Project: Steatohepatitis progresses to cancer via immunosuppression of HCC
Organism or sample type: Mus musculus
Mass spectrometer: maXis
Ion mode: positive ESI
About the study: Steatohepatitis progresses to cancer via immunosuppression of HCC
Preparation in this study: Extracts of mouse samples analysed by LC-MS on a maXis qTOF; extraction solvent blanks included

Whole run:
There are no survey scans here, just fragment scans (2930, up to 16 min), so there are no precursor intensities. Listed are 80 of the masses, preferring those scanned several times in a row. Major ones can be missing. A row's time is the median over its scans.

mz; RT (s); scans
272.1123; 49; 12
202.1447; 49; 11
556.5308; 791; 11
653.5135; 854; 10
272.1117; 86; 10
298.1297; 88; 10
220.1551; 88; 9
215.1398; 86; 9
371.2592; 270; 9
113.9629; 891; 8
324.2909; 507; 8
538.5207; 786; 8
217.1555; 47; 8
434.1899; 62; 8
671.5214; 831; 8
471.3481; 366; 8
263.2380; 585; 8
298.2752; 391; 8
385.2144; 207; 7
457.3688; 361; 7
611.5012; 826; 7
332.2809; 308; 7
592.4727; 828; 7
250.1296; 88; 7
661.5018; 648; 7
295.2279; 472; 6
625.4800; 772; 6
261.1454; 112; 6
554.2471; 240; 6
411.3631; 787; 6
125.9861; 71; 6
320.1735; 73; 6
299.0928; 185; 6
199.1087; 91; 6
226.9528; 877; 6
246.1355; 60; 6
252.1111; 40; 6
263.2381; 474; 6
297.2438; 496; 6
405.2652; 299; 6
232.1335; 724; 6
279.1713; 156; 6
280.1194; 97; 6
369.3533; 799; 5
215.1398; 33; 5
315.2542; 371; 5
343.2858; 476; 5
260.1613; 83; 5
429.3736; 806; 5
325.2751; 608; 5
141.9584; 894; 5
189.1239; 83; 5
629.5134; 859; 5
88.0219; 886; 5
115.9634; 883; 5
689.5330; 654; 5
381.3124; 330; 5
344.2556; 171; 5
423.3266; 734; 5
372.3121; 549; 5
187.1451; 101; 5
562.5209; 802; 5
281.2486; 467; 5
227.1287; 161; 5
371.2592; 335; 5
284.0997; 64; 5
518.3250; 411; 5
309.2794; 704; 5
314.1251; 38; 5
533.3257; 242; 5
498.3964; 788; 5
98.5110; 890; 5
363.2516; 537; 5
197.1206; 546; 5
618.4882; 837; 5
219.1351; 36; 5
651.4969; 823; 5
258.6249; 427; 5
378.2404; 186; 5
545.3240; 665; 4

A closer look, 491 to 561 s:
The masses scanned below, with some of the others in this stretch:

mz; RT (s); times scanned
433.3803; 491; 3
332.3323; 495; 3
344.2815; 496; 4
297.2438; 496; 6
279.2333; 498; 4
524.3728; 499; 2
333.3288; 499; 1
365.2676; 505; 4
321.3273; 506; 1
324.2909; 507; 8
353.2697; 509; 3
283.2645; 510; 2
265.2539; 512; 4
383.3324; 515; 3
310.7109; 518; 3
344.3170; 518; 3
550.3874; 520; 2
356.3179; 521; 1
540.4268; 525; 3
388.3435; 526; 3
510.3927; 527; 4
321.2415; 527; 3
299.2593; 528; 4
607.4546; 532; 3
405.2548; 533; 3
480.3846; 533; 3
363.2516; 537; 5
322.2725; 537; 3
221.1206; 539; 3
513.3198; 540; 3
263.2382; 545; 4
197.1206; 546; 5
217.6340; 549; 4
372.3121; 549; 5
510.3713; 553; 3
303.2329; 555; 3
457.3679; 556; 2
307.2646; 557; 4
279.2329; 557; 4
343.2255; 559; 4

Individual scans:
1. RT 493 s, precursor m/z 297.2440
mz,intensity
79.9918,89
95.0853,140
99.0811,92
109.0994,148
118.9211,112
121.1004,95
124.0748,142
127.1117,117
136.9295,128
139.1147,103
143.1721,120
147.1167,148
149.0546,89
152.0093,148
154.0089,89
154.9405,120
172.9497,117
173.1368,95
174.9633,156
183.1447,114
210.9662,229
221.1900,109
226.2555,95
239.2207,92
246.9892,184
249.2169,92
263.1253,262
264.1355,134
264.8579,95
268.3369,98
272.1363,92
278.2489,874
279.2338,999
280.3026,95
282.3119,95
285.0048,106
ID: Ion formula probably C18H33O3+. Much of the strong signal is not assigned to this ion.

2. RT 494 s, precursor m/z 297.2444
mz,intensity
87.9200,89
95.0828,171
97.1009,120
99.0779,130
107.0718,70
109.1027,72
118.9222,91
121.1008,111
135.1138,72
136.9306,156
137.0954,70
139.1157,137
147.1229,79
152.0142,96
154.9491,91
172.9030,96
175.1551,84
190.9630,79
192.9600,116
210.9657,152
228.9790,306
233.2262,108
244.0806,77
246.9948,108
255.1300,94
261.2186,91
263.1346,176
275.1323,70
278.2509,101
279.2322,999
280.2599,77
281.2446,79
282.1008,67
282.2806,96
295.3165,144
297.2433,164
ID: Ion formula probably C18H33O3+. Much of the strong signal is not assigned to this ion.

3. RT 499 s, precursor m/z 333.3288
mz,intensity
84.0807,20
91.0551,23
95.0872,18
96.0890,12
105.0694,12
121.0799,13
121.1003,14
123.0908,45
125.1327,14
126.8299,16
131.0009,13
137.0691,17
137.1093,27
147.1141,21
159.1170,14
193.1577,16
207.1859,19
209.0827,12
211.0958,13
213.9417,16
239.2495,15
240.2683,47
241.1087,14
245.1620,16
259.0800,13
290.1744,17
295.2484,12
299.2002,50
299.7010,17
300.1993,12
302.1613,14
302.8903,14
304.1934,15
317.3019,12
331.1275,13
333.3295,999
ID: Low-mass fragments fit 125.1327 C9H17+, 123.0908 C7H11N2+, 121.1003 C9H13+, 105.0694 C8H9+, 91.0551 C7H7+, 84.0807 C5H10N+. Commonly read as 91.0551 (benzyl or tropylium), 84.0807 (lysine or pipecolate immonium), though other structures fit. No formula scored well. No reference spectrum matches.

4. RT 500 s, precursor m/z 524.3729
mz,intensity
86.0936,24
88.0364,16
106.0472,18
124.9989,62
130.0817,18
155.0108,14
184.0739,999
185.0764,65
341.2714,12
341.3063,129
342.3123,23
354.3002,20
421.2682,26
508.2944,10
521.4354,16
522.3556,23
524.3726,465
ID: The ion is C26H55NO7P+. (p = 1.00). Likely class: Glycerophospholipids.
Peak formulas, by exact mass: m/z 524.3726 C26H55NO7P+ (precursor); m/z 341.3063 C21H41O3+ (C5H14NO4P lost); m/z 184.0739 C5H15NO4P+; m/z 124.9989 C2H6O4P+

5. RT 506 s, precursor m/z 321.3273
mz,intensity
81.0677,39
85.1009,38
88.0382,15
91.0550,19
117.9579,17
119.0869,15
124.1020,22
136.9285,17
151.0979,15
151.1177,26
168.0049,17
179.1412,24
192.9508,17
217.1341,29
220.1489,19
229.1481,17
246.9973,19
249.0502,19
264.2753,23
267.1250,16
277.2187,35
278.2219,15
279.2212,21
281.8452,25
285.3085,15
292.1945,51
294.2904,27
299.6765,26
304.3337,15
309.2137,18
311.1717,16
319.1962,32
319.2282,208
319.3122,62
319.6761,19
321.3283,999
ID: Low-mass fragments fit 91.0550 C7H7+, 85.1009 C6H13+. No formula scored well. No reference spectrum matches.

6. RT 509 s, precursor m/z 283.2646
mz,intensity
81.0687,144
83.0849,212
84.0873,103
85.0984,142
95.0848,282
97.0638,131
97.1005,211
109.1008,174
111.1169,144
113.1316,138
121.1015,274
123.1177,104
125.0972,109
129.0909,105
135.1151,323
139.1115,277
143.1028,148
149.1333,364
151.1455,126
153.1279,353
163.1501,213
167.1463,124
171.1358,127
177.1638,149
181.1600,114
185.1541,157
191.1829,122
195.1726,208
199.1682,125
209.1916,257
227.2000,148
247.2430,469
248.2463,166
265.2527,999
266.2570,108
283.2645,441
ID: The ion is C18H35O2+. (p = 1.00).
Peak formulas, by exact mass: m/z 283.2645 C18H35O2+ (precursor); m/z 265.2527 C18H33O+ (H2O lost); m/z 247.2430 C18H31+ (2 H2O lost); m/z 227.2000 C14H27O2+ (C4H8 lost); m/z 199.1682 C12H23O2+ (C6H12 lost); m/z 185.1541 C11H21O2+ (C7H14 lost); m/z 153.1279 C10H17O+ (C8H18O lost); m/z 149.1333 C11H17+; m/z 139.1115 C9H15O+ (C9H20O lost); m/z 129.0909 C7H13O2+ (C11H22 lost); m/z 123.1177 C9H15+ (C9H20O2 lost); m/z 121.1015 C9H13+; m/z 113.1316 C8H17+ (C10H18O2 lost); m/z 111.1169 C8H15+ (C10H20O2 lost); m/z 109.1008 C8H13+ (C10H22O2 lost); m/z 97.1005 C7H13+ (C11H22O2 lost); m/z 97.0638 C6H9O+ (C12H26O lost); m/z 95.0848 C7H11+ (C11H24O2 lost); m/z 83.0849 C6H11+

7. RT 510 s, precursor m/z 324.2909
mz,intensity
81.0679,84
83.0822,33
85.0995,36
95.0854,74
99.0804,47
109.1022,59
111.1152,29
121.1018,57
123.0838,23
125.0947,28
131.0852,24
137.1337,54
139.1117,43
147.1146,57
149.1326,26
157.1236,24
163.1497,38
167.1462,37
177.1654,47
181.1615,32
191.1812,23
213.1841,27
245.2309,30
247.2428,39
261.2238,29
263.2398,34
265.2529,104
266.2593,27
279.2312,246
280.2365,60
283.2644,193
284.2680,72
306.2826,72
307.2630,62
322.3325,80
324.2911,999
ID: The ion is C20H38NO2+. (p = 1.00).
Peak formulas, by exact mass: m/z 324.2911 C20H38NO2+ (precursor); m/z 307.2630 C20H35O2+ (NH3 lost); m/z 283.2644 C18H35O2+ (C2H3N lost); m/z 279.2312 C18H31O2+ (C2H7N lost); m/z 265.2529 C18H33O+ (C2H5NO lost); m/z 247.2428 C18H31+ (C2H7NO2 lost); m/z 213.1841 C13H25O2+ (C7H13N lost); m/z 149.1326 C11H17+ (C9H21NO2 lost); m/z 139.1117 C9H15O+ (C11H23NO lost); m/z 131.0852 C10H11+; m/z 121.1018 C9H13+; m/z 99.0804 C6H11O+; m/z 95.0854 C7H11+

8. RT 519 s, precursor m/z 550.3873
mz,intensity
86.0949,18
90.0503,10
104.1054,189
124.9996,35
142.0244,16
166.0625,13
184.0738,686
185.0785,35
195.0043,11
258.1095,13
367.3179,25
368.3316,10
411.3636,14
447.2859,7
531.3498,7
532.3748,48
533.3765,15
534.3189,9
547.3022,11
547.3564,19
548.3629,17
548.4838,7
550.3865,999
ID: [M+H]+ of LPC 20:1, C28H56NO7P. (p = 0.99).
Peak formulas, by exact mass: m/z 550.3865 C28H57NO7P+ (precursor); m/z 532.3748 C28H55NO6P+ (H2O lost); m/z 184.0738 C5H15NO4P+; m/z 124.9996 C2H6O4P+

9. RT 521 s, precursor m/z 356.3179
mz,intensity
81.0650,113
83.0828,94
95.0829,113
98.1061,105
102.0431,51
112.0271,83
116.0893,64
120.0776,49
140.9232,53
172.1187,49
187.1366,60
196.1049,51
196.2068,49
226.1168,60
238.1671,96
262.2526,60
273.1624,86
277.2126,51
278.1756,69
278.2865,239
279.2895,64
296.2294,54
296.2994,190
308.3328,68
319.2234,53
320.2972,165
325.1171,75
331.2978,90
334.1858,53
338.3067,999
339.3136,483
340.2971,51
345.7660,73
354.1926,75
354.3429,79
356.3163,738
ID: The ion is C21H42NO3+. (p = 0.99).
Peak formulas, by exact mass: m/z 356.3163 C21H42NO3+ (precursor); m/z 338.3067 C21H40NO2+ (H2O lost); m/z 262.2526 C18H32N+; m/z 196.2068 C13H26N+ (C8H16O3 lost)

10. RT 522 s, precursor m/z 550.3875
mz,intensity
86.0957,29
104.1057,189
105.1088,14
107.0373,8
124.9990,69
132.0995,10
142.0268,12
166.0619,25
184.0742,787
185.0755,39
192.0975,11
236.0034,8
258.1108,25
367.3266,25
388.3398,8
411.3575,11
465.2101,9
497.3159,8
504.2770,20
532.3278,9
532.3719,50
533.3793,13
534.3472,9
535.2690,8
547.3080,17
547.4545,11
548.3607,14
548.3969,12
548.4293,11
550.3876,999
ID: LPC 20:1, C28H56NO7P, [M+H]+; lysophosphatidylcholine by its class-specific fragments.
Peak formulas, by exact mass: m/z 550.3876 C28H57NO7P+ (precursor); m/z 184.0742 C5H15NO4P+; m/z 124.9990 C2H6O4P+

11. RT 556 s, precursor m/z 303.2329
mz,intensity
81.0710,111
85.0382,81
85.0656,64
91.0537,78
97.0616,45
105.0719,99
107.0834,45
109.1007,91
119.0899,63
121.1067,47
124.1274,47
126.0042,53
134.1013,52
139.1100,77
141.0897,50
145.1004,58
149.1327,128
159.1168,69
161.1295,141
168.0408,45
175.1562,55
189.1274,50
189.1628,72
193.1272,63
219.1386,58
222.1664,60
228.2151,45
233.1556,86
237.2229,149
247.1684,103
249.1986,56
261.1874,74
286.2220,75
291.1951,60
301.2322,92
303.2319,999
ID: The ion is C20H31O2+.

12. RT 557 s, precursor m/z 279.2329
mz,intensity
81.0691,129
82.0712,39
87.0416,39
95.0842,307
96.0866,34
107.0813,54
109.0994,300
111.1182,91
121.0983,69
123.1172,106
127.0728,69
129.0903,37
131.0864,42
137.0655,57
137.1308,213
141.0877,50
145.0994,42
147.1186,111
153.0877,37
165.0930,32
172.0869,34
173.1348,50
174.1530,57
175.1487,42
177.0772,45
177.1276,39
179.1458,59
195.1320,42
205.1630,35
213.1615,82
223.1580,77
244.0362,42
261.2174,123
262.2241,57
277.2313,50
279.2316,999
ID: The ion is C18H31O2+.

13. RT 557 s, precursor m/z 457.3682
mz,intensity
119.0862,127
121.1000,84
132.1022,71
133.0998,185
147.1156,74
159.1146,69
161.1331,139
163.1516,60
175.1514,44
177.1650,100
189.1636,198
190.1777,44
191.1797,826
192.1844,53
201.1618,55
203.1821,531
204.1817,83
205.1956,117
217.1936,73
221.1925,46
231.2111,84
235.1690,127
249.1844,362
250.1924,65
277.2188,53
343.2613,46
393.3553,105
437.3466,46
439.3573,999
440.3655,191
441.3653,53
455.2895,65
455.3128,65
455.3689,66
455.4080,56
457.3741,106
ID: Tentatively Oleanolic acid, CC1(C)CCC2(C(=O)O)CCC3(C)C(=CCC4C5(C)CCC(O)C(C)(C)C5CCC43C)C2C1 or a related isomer (C30H48O3, [M+H]+). (p = 0.65). Likely class: Prenol lipids.
Peak formulas, by exact mass: m/z 440.3655 C30H48O2+•; m/z 439.3573 C30H47O2+ (H2O lost); m/z 343.2613 C23H35O2+ (C7H14O lost); m/z 249.1844 C16H25O2+; m/z 235.1690 C15H23O2+; m/z 231.2111 C17H27+; m/z 205.1956 C15H25+; m/z 191.1797 C14H23+; m/z 189.1636 C14H21+; m/z 161.1331 C12H17+; m/z 119.0862 C9H11+
Chance of each structure for C30H48O3 [M+H]+: 20% Oleanolic acid, CC1(C)CCC2(C(=O)O)CCC3(C)C(=CCC4C5(C)CCC(O)C(C)(C)C5CCC43C)C2C1; 12% Ursolic acid, CC1CCC2(C(=O)O)CCC3(C)C(=CCC4C5(C)CCC(O)C(C)(C)C5CCC43C)C2C1C; 7% Katonic acid, CC1(C(=O)O)CCC2(C)CCC3(C)C(=CCC4C5(C)CCC(O)C(C)(C)C5CCC43C)C2C1; 5% Ursolic acid (Malol), CC1CC(C(=O)O)C2CCC3(C)C(=CCC4C5(C)CCC(O)C(C)(C)C5CCC43C)C2C1C; 5% Oleanolic Acid (Caryophyllin), CC1(C)CC(C(=O)O)C2CCC3(C)C(=CCC4C5(C)CCC(O)C(C)(C)C5CCC43C)C2C1; 51% other

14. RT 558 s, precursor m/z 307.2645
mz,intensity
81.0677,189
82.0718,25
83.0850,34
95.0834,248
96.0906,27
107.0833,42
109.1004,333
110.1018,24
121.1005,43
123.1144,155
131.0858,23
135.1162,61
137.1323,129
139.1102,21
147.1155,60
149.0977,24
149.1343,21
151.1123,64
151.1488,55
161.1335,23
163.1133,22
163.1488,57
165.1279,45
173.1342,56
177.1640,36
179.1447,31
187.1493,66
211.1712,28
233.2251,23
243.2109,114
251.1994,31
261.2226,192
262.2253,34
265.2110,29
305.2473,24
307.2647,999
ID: C20H35O2+; most likely C20H34O2 as [M+H]+. No structure assigned. (p = 0.93). Likely class: Fatty Acyls.
Peak formulas, by exact mass: m/z 307.2647 C20H35O2+ (precursor); m/z 261.2226 C18H29O+ (C2H6O lost); m/z 251.1994 C16H27O2+ (C4H8 lost); m/z 243.2109 C18H27+; m/z 233.2251 C17H29+ (C3H6O2 lost); m/z 177.1640 C13H21+ (C7H14O2 lost); m/z 165.1279 C11H17O+ (C9H18O lost); m/z 163.1488 C12H19+ (C8H16O2 lost); m/z 151.1488 C11H19+ (C9H16O2 lost); m/z 151.1123 C10H15O+ (C10H20O lost); m/z 137.1323 C10H17+ (C10H18O2 lost); m/z 135.1162 C10H15+ (C10H20O2 lost); m/z 131.0858 C10H11+; m/z 121.1005 C9H13+ (C11H22O2 lost); m/z 109.1004 C8H13+ (C12H22O2 lost); m/z 83.0850 C6H11+

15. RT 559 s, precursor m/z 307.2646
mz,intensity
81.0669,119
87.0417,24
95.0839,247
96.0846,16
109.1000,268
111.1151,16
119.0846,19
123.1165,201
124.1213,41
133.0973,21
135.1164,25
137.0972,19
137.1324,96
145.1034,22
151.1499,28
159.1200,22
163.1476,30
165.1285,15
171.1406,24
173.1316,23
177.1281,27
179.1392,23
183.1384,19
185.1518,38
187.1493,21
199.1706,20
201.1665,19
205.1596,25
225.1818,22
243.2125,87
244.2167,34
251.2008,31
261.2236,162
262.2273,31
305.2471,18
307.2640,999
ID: The ion is C20H35O2+. A better scan would help confirm this.

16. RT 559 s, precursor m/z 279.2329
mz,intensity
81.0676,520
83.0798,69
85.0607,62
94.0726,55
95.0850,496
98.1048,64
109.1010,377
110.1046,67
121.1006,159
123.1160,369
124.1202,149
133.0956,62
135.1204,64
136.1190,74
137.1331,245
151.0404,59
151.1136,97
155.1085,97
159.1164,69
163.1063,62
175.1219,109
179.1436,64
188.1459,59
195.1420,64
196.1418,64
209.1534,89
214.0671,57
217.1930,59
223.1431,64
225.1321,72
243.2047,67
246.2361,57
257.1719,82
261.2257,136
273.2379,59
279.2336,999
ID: The ion is C18H31O2+.

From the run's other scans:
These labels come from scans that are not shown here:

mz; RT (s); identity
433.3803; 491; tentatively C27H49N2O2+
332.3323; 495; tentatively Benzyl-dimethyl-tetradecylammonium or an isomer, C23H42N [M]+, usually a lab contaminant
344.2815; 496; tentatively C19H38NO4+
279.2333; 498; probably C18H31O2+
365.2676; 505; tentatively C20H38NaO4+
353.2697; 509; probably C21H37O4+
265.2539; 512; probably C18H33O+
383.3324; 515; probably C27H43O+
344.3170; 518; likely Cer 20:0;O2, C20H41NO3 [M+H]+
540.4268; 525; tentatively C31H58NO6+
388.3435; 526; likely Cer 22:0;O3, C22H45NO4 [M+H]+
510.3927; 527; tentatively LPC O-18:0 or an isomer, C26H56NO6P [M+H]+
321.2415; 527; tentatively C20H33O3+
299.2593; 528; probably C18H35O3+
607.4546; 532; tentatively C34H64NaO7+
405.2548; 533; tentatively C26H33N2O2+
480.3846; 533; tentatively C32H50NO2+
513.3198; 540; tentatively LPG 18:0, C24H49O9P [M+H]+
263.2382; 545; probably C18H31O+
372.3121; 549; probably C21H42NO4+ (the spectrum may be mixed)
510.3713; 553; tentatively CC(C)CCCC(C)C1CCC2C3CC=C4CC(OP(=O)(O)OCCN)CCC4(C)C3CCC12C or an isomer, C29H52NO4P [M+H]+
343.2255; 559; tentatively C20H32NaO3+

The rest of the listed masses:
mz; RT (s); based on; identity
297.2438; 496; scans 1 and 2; tentatively C18H33O3+ (the spectrum may be mixed)
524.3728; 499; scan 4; C26H55NO7P+
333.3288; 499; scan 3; not assigned
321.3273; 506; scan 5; not assigned
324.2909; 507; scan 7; C20H38NO2+
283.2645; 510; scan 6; C18H35O2+
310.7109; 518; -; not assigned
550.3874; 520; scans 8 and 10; LPC 20:1, C28H56NO7P [M+H]+
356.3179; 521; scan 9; C21H42NO3+
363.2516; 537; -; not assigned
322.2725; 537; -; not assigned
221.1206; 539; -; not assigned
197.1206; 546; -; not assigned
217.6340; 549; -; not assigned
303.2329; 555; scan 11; probably C20H31O2+
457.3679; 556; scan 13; tentatively Oleanolic acid or an isomer, C30H48O3 [M+H]+
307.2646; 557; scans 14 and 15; probably C20H34O2 [M+H]+
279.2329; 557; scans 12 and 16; probably C18H31O2+